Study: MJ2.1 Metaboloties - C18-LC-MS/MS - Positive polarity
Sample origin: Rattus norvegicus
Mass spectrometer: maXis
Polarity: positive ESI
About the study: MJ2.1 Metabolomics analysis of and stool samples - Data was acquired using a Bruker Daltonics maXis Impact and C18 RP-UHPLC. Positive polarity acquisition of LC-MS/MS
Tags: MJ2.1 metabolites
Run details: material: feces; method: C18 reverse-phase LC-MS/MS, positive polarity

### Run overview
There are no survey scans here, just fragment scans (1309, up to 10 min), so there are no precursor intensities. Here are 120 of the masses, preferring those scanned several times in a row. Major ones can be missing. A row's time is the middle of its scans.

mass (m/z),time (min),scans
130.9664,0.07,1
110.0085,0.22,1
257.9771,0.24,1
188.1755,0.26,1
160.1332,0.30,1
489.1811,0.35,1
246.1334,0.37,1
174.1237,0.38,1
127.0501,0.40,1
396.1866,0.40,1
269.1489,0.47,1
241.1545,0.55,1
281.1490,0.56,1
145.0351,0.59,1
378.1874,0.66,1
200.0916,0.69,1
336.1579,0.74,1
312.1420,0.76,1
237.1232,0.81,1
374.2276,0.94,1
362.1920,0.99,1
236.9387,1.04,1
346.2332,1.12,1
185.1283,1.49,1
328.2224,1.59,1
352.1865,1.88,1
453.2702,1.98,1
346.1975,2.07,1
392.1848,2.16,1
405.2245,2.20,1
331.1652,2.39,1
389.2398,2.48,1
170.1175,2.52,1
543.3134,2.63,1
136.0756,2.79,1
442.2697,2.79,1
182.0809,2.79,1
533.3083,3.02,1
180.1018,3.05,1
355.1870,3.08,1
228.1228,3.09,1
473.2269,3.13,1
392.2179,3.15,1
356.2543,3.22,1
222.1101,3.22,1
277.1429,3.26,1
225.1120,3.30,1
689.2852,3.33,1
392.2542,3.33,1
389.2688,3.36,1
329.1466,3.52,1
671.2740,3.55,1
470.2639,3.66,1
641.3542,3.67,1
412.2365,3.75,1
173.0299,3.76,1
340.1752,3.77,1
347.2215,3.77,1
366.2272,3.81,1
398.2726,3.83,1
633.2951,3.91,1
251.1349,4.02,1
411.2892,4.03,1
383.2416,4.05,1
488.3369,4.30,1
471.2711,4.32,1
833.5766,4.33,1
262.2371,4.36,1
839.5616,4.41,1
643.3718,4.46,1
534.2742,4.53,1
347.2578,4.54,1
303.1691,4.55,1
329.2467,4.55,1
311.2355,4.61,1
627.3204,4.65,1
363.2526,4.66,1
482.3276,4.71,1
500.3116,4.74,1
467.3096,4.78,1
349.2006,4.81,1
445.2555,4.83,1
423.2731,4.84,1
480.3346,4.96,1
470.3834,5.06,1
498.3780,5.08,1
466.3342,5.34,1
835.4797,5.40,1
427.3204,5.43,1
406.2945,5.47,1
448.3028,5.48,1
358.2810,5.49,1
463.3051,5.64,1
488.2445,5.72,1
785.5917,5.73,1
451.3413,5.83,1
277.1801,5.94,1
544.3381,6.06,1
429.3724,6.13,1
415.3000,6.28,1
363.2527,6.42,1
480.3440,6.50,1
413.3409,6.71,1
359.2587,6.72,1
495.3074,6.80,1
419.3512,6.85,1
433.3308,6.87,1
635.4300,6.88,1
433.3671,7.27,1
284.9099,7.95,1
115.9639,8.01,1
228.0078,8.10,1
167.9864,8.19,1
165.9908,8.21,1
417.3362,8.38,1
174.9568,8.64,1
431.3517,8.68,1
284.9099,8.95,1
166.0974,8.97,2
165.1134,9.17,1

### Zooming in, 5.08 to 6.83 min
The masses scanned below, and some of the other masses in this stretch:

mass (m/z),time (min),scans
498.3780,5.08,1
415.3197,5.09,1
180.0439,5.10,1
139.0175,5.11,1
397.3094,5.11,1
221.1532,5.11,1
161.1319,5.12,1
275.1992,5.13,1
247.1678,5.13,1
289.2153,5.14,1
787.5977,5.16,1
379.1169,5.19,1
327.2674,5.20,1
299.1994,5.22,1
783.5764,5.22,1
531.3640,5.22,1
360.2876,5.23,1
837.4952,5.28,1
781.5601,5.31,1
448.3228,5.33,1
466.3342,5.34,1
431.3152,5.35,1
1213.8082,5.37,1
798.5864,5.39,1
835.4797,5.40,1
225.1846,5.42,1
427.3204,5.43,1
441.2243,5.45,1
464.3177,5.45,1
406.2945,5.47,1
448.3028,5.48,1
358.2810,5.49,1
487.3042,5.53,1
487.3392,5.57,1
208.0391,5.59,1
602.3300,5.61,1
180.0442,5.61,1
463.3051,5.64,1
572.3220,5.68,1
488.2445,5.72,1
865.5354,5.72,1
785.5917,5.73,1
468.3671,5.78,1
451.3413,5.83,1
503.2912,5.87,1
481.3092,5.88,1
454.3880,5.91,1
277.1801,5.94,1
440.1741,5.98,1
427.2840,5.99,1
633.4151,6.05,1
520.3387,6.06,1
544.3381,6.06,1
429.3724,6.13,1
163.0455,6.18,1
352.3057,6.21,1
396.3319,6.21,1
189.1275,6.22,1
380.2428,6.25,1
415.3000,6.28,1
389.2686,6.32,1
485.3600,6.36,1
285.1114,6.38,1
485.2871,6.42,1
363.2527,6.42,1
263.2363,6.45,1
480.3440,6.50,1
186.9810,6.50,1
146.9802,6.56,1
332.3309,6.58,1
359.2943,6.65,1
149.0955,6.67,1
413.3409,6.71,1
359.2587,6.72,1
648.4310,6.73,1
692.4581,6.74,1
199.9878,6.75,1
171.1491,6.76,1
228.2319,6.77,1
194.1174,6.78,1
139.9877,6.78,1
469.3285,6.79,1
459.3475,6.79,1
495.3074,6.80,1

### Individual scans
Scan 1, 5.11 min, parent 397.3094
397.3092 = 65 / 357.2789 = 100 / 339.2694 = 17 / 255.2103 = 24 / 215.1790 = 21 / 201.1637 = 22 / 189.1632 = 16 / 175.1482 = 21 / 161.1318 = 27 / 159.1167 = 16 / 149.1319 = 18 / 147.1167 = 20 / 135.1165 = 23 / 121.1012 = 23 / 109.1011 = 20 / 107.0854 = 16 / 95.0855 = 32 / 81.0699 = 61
Composition C27H41O2+; not identified further. Class: Steroids and steroid derivatives.
Fragment ions:
  397.3092 precursor
  357.2789 C24H37O2+ (loss of C3H4)
  339.2694 C24H35O+ (loss of C3H6O)
  255.2103 C19H27+
  215.1790 C16H23+
  201.1637 C15H21+
  189.1632 C14H21+
  175.1482 C13H19+
  161.1318 C12H17+
  159.1167 C12H15+
  149.1319 C11H17+
  147.1167 C11H15+
  135.1165 C10H15+
  121.1012 C9H13+
  109.1011 C8H13+
  107.0854 C8H11+
  95.0855 C7H11+
  81.0699 C6H9+

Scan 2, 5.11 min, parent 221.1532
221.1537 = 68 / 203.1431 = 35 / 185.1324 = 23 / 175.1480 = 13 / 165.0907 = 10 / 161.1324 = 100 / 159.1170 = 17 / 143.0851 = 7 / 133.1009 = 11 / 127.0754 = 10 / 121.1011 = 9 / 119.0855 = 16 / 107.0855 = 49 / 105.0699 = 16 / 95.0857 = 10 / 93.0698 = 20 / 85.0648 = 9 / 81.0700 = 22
Composition C14H21O2+; not identified further.
Fragment ions:
  221.1537 precursor
  203.1431 C14H19O+ (loss of H2O)
  185.1324 C14H17+ (loss of 2 H2O)
  175.1480 C13H19+ (loss of CH2O2)
  165.0907 C10H13O2+ (loss of C4H8)
  161.1324 C12H17+ (loss of C2H4O2)
  159.1170 C12H15+ (loss of C2H6O2)
  143.0851 C11H11+
  133.1009 C10H13+ (loss of C4H8O2)
  127.0754 C7H11O2+ (loss of C7H10)
  121.1011 C9H13+
  119.0855 C9H11+
  107.0855 C8H11+
  105.0699 C8H9+
  95.0857 C7H11+
  93.0698 C7H9+
  85.0648 C5H9O+
  81.0700 C6H9+

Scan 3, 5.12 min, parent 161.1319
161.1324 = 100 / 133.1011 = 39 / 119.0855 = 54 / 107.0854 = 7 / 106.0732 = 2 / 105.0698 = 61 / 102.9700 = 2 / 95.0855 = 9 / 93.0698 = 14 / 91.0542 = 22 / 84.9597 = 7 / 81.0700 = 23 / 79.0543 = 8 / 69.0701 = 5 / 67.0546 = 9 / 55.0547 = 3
Composition C12H17+; not identified further.
Fragment ions:
  161.1324 precursor
  133.1011 C10H13+ (loss of C2H4)
  119.0855 C9H11+ (loss of C3H6)
  107.0854 C8H11+ (loss of C4H6)
  105.0698 C8H9+ (loss of C4H8)
  95.0855 C7H11+ (loss of C5H6)
  93.0698 C7H9+ (loss of C5H8)
  91.0542 C7H7+ (loss of C5H10)
  81.0700 C6H9+ (loss of C6H8)
  79.0543 C6H7+ (loss of C6H10)
  69.0701 C5H9+ (loss of C7H8)
  67.0546 C5H7+ (loss of C7H10)
  55.0547 C4H7+

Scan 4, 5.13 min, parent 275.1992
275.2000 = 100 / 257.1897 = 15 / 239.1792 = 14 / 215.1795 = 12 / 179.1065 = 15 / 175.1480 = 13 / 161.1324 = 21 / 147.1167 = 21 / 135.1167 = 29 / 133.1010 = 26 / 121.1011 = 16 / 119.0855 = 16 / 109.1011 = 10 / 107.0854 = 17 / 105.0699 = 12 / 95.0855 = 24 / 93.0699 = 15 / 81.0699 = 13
Composition C18H27O2+; not identified further.
Fragment ions:
  275.2000 precursor
  257.1897 C18H25O+ (loss of H2O)
  239.1792 C18H23+ (loss of 2 H2O)
  215.1795 C16H23+ (loss of C2H4O2)
  179.1065 C11H15O2+ (loss of C7H12)
  175.1480 C13H19+
  161.1324 C12H17+
  147.1167 C11H15+
  135.1167 C10H15+
  133.1010 C10H13+
  121.1011 C9H13+
  119.0855 C9H11+
  109.1011 C8H13+
  107.0854 C8H11+
  105.0699 C8H9+
  95.0855 C7H11+
  93.0699 C7H9+
  81.0699 C6H9+

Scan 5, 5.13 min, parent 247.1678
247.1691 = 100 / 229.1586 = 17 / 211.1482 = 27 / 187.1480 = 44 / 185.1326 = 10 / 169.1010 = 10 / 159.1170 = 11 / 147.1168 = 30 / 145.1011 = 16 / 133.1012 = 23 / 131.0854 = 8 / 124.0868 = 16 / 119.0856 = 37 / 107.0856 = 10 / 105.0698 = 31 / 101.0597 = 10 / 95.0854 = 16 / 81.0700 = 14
Composition C16H23O2+; not identified further.
Fragment ions:
  247.1691 precursor
  229.1586 C16H21O+ (loss of H2O)
  211.1482 C16H19+ (loss of 2 H2O)
  187.1480 C14H19+ (loss of C2H4O2)
  185.1326 C14H17+ (loss of C2H6O2)
  169.1010 C13H13+
  159.1170 C12H15+ (loss of C4H8O2)
  147.1168 C11H15+
  145.1011 C11H13+
  133.1012 C10H13+
  131.0854 C10H11+
  119.0856 C9H11+
  107.0856 C8H11+
  105.0698 C8H9+
  101.0597 C5H9O2+
  95.0854 C7H11+
  81.0700 C6H9+

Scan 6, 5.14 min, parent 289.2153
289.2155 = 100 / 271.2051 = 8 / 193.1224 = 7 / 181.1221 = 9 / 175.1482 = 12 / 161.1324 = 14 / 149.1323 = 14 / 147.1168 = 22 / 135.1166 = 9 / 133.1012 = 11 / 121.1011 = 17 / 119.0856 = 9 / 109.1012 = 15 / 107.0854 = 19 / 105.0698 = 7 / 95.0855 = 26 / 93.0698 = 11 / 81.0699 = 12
Composition C19H29O2+; not identified further.
Fragment ions:
  289.2155 precursor
  271.2051 C19H27O+ (loss of H2O)
  193.1224 C12H17O2+ (loss of C7H12)
  181.1221 C11H17O2+
  175.1482 C13H19+
  161.1324 C12H17+
  149.1323 C11H17+
  147.1168 C11H15+
  135.1166 C10H15+
  133.1012 C10H13+
  121.1011 C9H13+
  119.0856 C9H11+
  109.1012 C8H13+
  107.0854 C8H11+
  105.0698 C8H9+
  95.0855 C7H11+
  93.0698 C7H9+
  81.0699 C6H9+

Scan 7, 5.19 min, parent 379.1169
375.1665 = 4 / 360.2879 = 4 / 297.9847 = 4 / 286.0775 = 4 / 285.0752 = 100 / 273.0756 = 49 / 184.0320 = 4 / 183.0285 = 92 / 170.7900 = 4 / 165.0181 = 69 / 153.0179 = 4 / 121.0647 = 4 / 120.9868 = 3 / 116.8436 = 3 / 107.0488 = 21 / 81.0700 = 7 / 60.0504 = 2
Likely formula C22H18O6 ([M+H]+, ion C22H19O6+). Class: Diarylheptanoids.
Fragment ions:
  285.0752 C16H13O5+ (loss of C6H6O)
  273.0756 C15H13O5+
  183.0285 C8H7O5+
  165.0181 C8H5O4+
  153.0179 C7H5O4+
  107.0488 C7H7O+
  81.0700 C6H9+
Structure candidates for C22H18O6 [M+H]+, most likely first:
  13% Phelligrin A, O=C1CC(c2ccc(O)cc2)Oc2cc(O)c(Cc3ccccc3O)c(O)c21
  4% O=C1CC(c2ccc(O)cc2)Oc2c(Cc3ccccc3O)c(O)cc(O)c21 (in silico)
  83% something else

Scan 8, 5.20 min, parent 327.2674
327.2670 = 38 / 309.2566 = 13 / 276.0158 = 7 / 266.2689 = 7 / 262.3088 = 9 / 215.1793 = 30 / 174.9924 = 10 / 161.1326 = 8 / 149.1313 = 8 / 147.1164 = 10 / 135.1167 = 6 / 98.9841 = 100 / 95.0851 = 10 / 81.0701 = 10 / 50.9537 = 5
Composition C23H35O+; not identified further. This scan alone may not settle the call.

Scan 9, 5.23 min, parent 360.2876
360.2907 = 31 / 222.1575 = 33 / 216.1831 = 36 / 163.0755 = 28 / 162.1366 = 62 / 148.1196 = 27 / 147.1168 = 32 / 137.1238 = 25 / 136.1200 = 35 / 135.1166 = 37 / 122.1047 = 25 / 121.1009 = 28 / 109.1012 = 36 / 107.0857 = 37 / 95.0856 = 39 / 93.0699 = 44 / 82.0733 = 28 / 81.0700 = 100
Best ion formula, uncertain: C23H38NO2+. This scan alone may not settle the call.
Fragment ions:
  360.2907 precursor
  163.0755 C10H11O2+
  147.1168 C11H15+
  135.1166 C10H15+
  121.1009 C9H13+
  109.1012 C8H13+
  107.0857 C8H11+
  95.0856 C7H11+
  93.0699 C7H9+
  81.0700 C6H9+

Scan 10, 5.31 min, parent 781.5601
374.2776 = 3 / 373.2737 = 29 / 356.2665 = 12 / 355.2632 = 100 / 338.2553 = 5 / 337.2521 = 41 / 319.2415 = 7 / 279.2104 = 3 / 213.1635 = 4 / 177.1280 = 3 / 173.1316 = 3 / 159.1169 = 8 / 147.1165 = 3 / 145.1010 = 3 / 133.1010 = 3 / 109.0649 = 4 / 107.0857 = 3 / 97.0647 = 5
Composition C48H77O8+; not identified further. Class: Steroids and steroid derivatives.
Fragment ions:
  373.2737 C24H37O3+
  355.2632 C24H35O2+
  337.2521 C24H33O+
  319.2415 C24H31+
  213.1635 C16H21+
  159.1169 C12H15+
  109.0649 C7H9O+
  97.0647 C6H9O+

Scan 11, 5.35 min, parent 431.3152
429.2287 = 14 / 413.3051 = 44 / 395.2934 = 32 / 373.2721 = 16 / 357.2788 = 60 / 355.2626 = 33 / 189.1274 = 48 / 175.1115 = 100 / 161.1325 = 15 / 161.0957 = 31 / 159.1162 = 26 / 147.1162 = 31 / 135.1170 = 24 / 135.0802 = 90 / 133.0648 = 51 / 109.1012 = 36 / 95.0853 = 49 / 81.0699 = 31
Composition C27H43O4+; not identified further. Class: Steroids and steroid derivatives.
Fragment ions:
  413.3051 C27H41O3+ (loss of H2O)
  395.2934 C27H39O2+ (loss of 2 H2O)
  373.2721 C24H37O3+ (loss of C3H6O)
  357.2788 C24H37O2+ (loss of C3H6O2)
  355.2626 C24H35O2+ (loss of C3H8O2)
  189.1274 C13H17O+
  175.1115 C12H15O+
  161.1325 C12H17+
  161.0957 C11H13O+
  159.1162 C12H15+
  147.1162 C11H15+
  135.1170 C10H15+
  135.0802 C9H11O+
  133.0648 C9H9O+
  109.1012 C8H13+
  95.0853 C7H11+
  81.0699 C6H9+

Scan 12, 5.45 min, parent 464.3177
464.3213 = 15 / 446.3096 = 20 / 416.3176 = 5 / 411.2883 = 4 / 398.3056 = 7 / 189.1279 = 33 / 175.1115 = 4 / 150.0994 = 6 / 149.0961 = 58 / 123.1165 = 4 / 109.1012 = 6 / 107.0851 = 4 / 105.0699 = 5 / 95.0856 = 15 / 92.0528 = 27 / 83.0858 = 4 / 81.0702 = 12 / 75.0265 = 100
Likely formula C27H45NO3S ([M+H]+, ion C27H46NO3S+).
Fragment ions:
  464.3213 precursor
  446.3096 C27H44NO2S+ (loss of H2O)
  398.3056 C26H40NO2+
  189.1279 C13H17O+
  175.1115 C12H15O+
  149.0961 C10H13O+
  123.1165 C9H15+
  109.1012 C8H13+
  107.0851 C8H11+
  105.0699 C8H9+
  95.0856 C7H11+
  92.0528 C3H10NS+
  83.0858 C6H11+
  81.0702 C6H9+
  75.0265 C3H7S+
Structure candidates for C27H45NO3S [M+H]+, most likely first:
  11% CSCCNC(=O)CCC(C)C1CCC2C3C(=O)CC4CC(O)CCC4(C)C3CCC12C (in silico)
  6% CSCCNC(=O)CCC(C)C1CCC2C3CC(=O)C4CC(O)CCC4(C)C3CCC12C (in silico)
  83% something else

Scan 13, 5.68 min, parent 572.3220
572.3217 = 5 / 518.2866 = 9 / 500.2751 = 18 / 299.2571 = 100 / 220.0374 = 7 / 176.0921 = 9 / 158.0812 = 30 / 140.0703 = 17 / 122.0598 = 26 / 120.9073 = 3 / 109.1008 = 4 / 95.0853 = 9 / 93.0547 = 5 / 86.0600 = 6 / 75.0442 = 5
Candidate ion formulas, none certain: C32H46NO8+, score 0.67. If C32H46NO8+: fragments: 299.2571 C18H35O3+, 176.0921 C7H14NO4+, 158.0812 C7H12NO3+, 109.1008 C8H13+, 95.0853 C7H11+, 93.0547 C3H9O3+, 75.0442 C3H7O2+.

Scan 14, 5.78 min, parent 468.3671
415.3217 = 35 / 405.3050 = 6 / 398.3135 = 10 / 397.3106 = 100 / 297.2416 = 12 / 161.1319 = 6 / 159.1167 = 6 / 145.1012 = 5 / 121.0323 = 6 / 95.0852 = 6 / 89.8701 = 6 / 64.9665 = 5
[M+NH4]+ of C27H46O5; probably trihydroxycholestanoic acid, CC(CCCC(C)C1CCC2C3C(O)CC4CC(O)CCC4(C)C3CC(O)C12C)C(=O)O or a near isomer. Class: Steroids and steroid derivatives.
Fragment ions:
  415.3217 C27H43O3+ (loss of 2 H2O + NH3)
  397.3106 C27H41O2+
  297.2416 C18H33O3+
  161.1319 C12H17+
  159.1167 C12H15+
  145.1012 C11H13+
  95.0852 C7H11+
Structure candidates for C27H46O5 [M+NH4]+, most likely first:
  44% trihydroxycholestanoic acid, CC(CCCC(C)C1CCC2C3C(O)CC4CC(O)CCC4(C)C3CC(O)C12C)C(=O)O
  9% CCC1C(O)C2C(CC(O)C3(C)C(C(C)CC(C)C(=O)O)CCC23)C2(C)CCC(O)CC12
  6% 3alpha,7alpha,24-trihydroxy-5beta-cholestan-26-oic acid, CC(CCC(O)C(C)C(=O)O)C1CCC2C3C(O)CC4CC(O)CCC4(C)C3CCC12C
  5% 1beta,3alpha,7alpha-trihydroxy-5beta-cholestan-26-oic acid, CC(CCCC(C)C1CCC2C3C(O)CC4CC(O)CC(O)C4(C)C3CCC12C)C(=O)O
  5% CCCC1C(O)C2C(CC(O)C3(C)C(C(C)CCC(=O)O)CCC23)C2(C)CCC(O)CC12
  31% something else

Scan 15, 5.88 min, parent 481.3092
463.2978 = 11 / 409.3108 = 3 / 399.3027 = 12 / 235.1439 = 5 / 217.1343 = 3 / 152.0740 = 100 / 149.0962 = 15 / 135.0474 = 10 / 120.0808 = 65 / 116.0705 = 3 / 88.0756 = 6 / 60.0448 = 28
Losses from the precursor: H2O to 463.2978. Candidate ion formulas, none certain: C26H45N2O4S+, score 0.65. Top candidate: [M+H]+ of C26H44N2O4S. If C26H45N2O4S+: assigned product ions: 463.2978 C26H43N2O3S+, 235.1439 C13H19N2O2+, 152.0740 C5H14NO2S+, 149.0962 C10H13O+, 135.0474 C5H11O2S+, 120.0808 C8H10N+, 88.0756 C4H10NO+, 60.0448 C2H6NO+.

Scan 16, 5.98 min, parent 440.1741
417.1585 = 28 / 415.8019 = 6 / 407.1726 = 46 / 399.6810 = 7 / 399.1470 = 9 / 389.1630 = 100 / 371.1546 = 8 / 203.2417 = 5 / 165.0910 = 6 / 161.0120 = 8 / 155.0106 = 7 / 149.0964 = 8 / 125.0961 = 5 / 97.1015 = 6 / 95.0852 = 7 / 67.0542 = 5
Fragments with one fitting formula: 149.0964 C10H13O+, 125.0961 C8H13O+, 97.1015 C7H13+, 95.0852 C7H11+, 67.0542 C5H7+.

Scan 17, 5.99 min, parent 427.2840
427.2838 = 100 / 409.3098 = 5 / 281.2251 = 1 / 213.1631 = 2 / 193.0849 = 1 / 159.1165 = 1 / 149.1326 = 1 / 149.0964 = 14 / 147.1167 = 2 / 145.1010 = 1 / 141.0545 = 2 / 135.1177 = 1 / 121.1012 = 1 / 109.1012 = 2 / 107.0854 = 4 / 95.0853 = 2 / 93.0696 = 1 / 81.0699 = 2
Best ion formula, uncertain: C25H40NaO4+.
Fragment ions:
  427.2838 precursor
  213.1631 C16H21+
  193.0849 C11H13O3+
  159.1165 C12H15+
  149.1326 C11H17+
  149.0964 C10H13O+
  147.1167 C11H15+
  145.1010 C11H13+
  141.0545 C7H9O3+
  135.1177 C10H15+
  121.1012 C9H13+
  109.1012 C8H13+
  107.0854 C8H11+
  95.0853 C7H11+
  93.0696 C7H9+
  81.0699 C6H9+

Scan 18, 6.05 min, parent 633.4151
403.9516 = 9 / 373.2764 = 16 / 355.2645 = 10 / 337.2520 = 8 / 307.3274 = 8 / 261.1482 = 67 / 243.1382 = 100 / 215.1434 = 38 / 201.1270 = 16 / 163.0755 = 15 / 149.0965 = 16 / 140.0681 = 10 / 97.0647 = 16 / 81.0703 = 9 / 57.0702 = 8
Fragments with one fitting formula: 149.0965 C10H13O+, 97.0647 C6H9O+, 81.0703 C6H9+, 57.0702 C4H9+.

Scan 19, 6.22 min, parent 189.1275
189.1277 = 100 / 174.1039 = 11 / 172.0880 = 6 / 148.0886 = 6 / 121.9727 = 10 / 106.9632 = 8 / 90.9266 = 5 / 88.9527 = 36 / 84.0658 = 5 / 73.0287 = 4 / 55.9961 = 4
Best ion formula, uncertain: C13H17O+. Possibly formed in the source.

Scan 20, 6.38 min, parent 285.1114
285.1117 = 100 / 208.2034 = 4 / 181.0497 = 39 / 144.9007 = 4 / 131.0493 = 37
Likely formula C17H16O4 ([M+H]+, ion C17H17O4+).
Fragment ions:
  285.1117 precursor
  181.0497 C9H9O4+
  131.0493 C9H7O+

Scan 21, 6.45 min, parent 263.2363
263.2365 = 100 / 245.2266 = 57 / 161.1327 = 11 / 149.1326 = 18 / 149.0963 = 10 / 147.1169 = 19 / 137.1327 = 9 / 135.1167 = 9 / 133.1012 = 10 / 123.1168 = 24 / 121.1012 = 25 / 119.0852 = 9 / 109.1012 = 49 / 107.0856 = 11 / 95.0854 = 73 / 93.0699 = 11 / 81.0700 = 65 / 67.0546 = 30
Composition C18H31O+; not identified further. Class: Fatty Acyls.
Fragment ions:
  263.2365 precursor
  245.2266 C18H29+ (loss of H2O)
  161.1327 C12H17+
  149.1326 C11H17+
  149.0963 C10H13O+
  147.1169 C11H15+
  137.1327 C10H17+
  135.1167 C10H15+
  133.1012 C10H13+
  123.1168 C9H15+
  121.1012 C9H13+
  119.0852 C9H11+
  109.1012 C8H13+
  107.0856 C8H11+
  95.0854 C7H11+
  93.0699 C7H9+
  81.0700 C6H9+
  67.0546 C5H7+

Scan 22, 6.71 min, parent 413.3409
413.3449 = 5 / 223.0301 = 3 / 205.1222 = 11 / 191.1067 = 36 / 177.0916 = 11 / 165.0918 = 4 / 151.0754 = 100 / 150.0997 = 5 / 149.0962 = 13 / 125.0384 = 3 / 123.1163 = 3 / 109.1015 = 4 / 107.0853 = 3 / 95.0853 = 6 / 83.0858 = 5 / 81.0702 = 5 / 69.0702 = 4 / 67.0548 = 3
Tentatively CC(C)=CCCC(C)CCCC(C)=CCCC1(C)CCc2cc(O)c(C)c(C)c2O1 or a related isomer (C28H44O2, [M+H]+).
Fragment ions:
  413.3449 precursor
  205.1222 C13H17O2+
  191.1067 C12H15O2+
  177.0916 C11H13O2+
  151.0754 C9H11O2+
  149.0962 C10H13O+
  95.0853 C7H11+
  83.0858 C6H11+
  81.0702 C6H9+
  69.0702 C5H9+
Structure candidates for C28H44O2 [M+H]+, most likely first:
  20% CC(C)=CCCC(C)CCCC(C)=CCCC1(C)CCc2cc(O)c(C)c(C)c2O1
  20% CC(=CCCC1(C)CCc2c(C)c(O)cc(C)c2O1)CCC=C(C)CCCC(C)C
  3% C=CC(C(C)CCC=C(C)CCCC(C)C)C1(C)CCc2c(C)c(O)cc(C)c2O1
  57% something else

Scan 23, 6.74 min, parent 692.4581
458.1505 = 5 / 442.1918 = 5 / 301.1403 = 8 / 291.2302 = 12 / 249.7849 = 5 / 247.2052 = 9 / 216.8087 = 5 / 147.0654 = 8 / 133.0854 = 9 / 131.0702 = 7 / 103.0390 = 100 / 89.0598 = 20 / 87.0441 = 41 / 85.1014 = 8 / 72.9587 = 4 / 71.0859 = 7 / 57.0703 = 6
Tentatively CCCCCCCCCc1ccc(OCCOCCOCCOCCOCCOCCOCCOCCOCCOCC(=O)O)cc1 or a related isomer (C35H62O12, [M+NH4]+).
Fragment ions:
  442.1918 C17H32NO12+
  247.2052 C17H27O+
  147.0654 C6H11O4+
  133.0854 C6H13O3+
  131.0702 C6H11O3+
  103.0390 C4H7O3+
  89.0598 C4H9O2+
  87.0441 C4H7O2+
  85.1014 C6H13+
  71.0859 C5H11+
  57.0703 C4H9+
Structure candidates for C35H62O12 [M+NH4]+, most likely first:
  42% CCCCCCCCCc1ccc(OCCOCCOCCOCCOCCOCCOCCOCCOCCOCC(=O)O)cc1
  6% CCC(C)CCC(CC)c1ccc(OCCOCCOCCOCCOCCOCCOCCOCCOCCOCC(=O)O)cc1
  52% something else

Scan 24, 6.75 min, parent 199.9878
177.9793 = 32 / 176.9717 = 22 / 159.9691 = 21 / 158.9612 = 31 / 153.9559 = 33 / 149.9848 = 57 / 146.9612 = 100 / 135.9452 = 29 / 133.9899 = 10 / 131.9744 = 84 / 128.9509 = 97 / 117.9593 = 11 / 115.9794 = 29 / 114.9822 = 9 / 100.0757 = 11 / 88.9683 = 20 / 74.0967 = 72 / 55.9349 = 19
Likely inorganic or metal-containing ion.

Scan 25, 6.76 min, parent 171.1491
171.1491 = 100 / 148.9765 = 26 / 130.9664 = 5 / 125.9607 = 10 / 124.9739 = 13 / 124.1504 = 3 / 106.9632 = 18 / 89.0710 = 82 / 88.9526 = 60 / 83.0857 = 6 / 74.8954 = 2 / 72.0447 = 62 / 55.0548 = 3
Likely formula C9H18N2O ([M+H]+, ion C9H19N2O+).
Fragment ions:
  171.1491 precursor
  89.0710 C3H9N2O+ (loss of C6H10)
  83.0857 C6H11+ (loss of C3H8N2O)
  72.0447 C3H6NO+ (loss of C6H13N)
Structure candidates for C9H18N2O [M+H]+, most likely first:
  31% 3-Cyclohexyl-1,1-dimethylurea, CN(C)C(=O)NC1CCCCC1
  4% 1-Cyclohexyl-3-ethylurea, CCNC(=O)NC1CCCCC1
  65% something else

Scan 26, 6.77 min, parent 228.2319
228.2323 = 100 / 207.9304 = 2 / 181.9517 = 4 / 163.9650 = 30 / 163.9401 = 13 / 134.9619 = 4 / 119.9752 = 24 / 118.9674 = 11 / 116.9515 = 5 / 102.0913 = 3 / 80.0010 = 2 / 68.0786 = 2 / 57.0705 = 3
Likely inorganic or metal-containing ion.

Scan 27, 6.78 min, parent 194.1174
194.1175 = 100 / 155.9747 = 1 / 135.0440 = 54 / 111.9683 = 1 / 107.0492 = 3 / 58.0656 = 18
[M]+ of C11H16NO2; best candidate, uncertain: (4-carboxyphenyl)methyl-trimethylazanium, C[N+](C)(C)Cc1ccc(C(=O)O)cc1.
Fragment ions:
  194.1175 precursor
  135.0440 C8H7O2+ (loss of C3H9N)
  107.0492 C7H7O+ (loss of C4H9NO)
  58.0656 C3H8N+
Structure candidates for C11H16NO2 [M]+, most likely first:
  58% (4-carboxyphenyl)methyl-trimethylazanium, C[N+](C)(C)Cc1ccc(C(=O)O)cc1
  6% (3-carboxyphenyl)methyl-trimethylazanium, C[N+](C)(C)Cc1cccc(C(=O)O)c1
  36% something else

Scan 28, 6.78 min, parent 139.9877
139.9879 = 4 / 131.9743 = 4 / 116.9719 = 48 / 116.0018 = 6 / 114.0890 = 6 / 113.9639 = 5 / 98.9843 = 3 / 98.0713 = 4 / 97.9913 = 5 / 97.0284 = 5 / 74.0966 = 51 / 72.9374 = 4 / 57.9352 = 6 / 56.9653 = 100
Likely inorganic or metal-containing ion.

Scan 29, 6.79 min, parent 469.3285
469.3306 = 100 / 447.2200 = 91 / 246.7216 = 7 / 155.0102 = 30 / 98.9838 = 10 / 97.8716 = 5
Best ion formula, uncertain: C28H46NaO4+. This ion alone may not settle the call.

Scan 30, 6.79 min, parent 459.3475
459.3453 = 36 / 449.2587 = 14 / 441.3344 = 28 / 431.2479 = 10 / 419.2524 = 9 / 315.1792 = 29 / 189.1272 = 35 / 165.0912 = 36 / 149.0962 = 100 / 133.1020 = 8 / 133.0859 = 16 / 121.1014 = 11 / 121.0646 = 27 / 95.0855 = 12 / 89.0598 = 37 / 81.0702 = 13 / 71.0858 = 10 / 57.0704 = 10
Likely formula C29H46O4 ([M+H]+, ion C29H47O4+). This scan alone may not settle the call.
Fragment ions:
  459.3453 precursor
  441.3344 C29H45O3+ (loss of H2O)
  189.1272 C13H17O+
  165.0912 C10H13O2+
  149.0962 C10H13O+
  133.1020 C10H13+
  121.1014 C9H13+
  121.0646 C8H9O+
  95.0855 C7H11+
  81.0702 C6H9+
  71.0858 C5H11+
  57.0704 C4H9+
Structure candidates for C29H46O4 [M+H]+, most likely first:
  7% Cc1c(C)c2c(c(C=O)c1O)CCC(C)(C(=O)CCC(C)CCCC(C)CCCC(C)C)O2
  5% CC(=CCCC(C)=CCCC(C)=CCCC(C)(O)CCc1c(C)c(O)c(C)c(C)c1O)CO
  3% CC(=CCCC(C)CCCC(C)CCCC1(C)CCc2c(C)c(O)c(C)c(C)c2O1)C(=O)O (in silico)
  85% something else

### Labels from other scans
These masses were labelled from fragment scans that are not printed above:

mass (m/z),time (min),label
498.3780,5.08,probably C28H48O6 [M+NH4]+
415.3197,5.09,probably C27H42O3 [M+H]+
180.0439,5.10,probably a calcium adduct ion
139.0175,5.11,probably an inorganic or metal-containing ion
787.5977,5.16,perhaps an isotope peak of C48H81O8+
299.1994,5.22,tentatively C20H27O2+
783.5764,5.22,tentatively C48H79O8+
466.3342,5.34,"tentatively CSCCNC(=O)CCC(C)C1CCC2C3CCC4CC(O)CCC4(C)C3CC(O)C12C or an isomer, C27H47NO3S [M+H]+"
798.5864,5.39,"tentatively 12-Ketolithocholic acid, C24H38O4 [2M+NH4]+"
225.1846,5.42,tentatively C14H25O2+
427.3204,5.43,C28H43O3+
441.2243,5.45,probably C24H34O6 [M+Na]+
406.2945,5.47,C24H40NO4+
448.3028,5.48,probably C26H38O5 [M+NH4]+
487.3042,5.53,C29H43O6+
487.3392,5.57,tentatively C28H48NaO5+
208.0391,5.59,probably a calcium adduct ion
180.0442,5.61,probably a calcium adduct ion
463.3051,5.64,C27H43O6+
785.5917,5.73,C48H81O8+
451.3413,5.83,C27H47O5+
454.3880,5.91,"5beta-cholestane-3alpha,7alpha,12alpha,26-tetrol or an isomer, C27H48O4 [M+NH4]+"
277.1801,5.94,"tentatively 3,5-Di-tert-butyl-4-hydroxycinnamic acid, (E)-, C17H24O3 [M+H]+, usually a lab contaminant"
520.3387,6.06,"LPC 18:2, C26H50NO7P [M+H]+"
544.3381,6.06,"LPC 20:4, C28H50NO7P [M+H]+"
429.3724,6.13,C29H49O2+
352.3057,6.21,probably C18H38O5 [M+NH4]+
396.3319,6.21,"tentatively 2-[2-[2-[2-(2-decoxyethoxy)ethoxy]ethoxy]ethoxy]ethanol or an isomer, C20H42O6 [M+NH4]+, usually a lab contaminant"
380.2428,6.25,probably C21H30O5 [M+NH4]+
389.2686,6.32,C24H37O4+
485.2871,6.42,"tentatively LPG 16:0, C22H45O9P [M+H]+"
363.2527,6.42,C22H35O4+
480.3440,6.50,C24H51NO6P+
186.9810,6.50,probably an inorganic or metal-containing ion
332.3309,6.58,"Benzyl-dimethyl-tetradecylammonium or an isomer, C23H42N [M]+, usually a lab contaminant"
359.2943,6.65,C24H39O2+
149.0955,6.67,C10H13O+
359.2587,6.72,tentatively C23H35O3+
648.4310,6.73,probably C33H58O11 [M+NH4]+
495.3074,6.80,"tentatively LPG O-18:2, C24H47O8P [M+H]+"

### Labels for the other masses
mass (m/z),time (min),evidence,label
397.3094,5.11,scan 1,C27H41O2+
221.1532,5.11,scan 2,C14H21O2+
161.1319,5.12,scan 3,C12H17+
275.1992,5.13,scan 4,C18H27O2+
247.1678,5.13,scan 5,C16H23O2+
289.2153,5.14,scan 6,C19H29O2+
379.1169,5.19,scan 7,probably C22H18O6 [M+H]+
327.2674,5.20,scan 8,probably C23H35O+
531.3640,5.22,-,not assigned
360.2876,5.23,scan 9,tentatively C23H38NO2+
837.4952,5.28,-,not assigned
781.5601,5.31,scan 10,C48H77O8+
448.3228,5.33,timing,probably [M+H-H2O]+ of the molecule that gives 466.3342 (C27H47NO3S)
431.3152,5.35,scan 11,C27H43O4+
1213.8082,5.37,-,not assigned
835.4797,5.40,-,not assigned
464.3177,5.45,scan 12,probably C27H45NO3S [M+H]+
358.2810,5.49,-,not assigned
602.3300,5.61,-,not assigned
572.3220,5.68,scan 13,not assigned
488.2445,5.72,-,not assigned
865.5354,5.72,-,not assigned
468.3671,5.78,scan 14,"likely trihydroxycholestanoic acid or an isomer, C27H46O5 [M+NH4]+"
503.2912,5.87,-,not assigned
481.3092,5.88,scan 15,not assigned
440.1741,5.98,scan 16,not assigned
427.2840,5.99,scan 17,tentatively C25H40NaO4+
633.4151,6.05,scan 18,not assigned
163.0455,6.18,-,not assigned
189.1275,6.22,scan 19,tentatively C13H17O+
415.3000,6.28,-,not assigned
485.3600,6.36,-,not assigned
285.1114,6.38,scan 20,probably C17H16O4 [M+H]+
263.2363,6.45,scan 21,C18H31O+
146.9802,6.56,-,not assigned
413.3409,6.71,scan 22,"tentatively CC(C)=CCCC(C)CCCC(C)=CCCC1(C)CCc2cc(O)c(C)c(C)c2O1 or an isomer, C28H44O2 [M+H]+"
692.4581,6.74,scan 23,"tentatively CCCCCCCCCc1ccc(OCCOCCOCCOCCOCCOCCOCCOCCOCCOCC(=O)O)cc1 or an isomer, C35H62O12 [M+NH4]+, usually a lab contaminant"
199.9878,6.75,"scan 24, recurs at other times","probably an inorganic or metal-containing ion (perhaps background, or a peak's tail)"
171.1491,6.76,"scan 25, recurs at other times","probably C9H18N2O [M+H]+ (perhaps background, or a peak's tail)"
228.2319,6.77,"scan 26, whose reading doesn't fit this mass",not assigned
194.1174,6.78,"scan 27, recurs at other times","tentatively (4-carboxyphenyl)methyl-trimethylazanium, C11H16NO2 [M]+, usually a lab contaminant (perhaps background, or a peak's tail)"
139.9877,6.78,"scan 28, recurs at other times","probably an inorganic or metal-containing ion (perhaps background, or a peak's tail)"
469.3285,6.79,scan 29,tentatively C28H46NaO4+
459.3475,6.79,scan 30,probably C29H46O4 [M+H]+

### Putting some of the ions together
- At 5.34 min, 2 masses probably come from one molecule, tentatively CSCCNC(=O)CCC(C)C1CCC2C3CCC4CC(O)CCC4(C)C3CC(O)C12C or an isomer (C27H47NO3S): 466.3342 [M+H]+ and 448.3228 [M+H-H2O]+.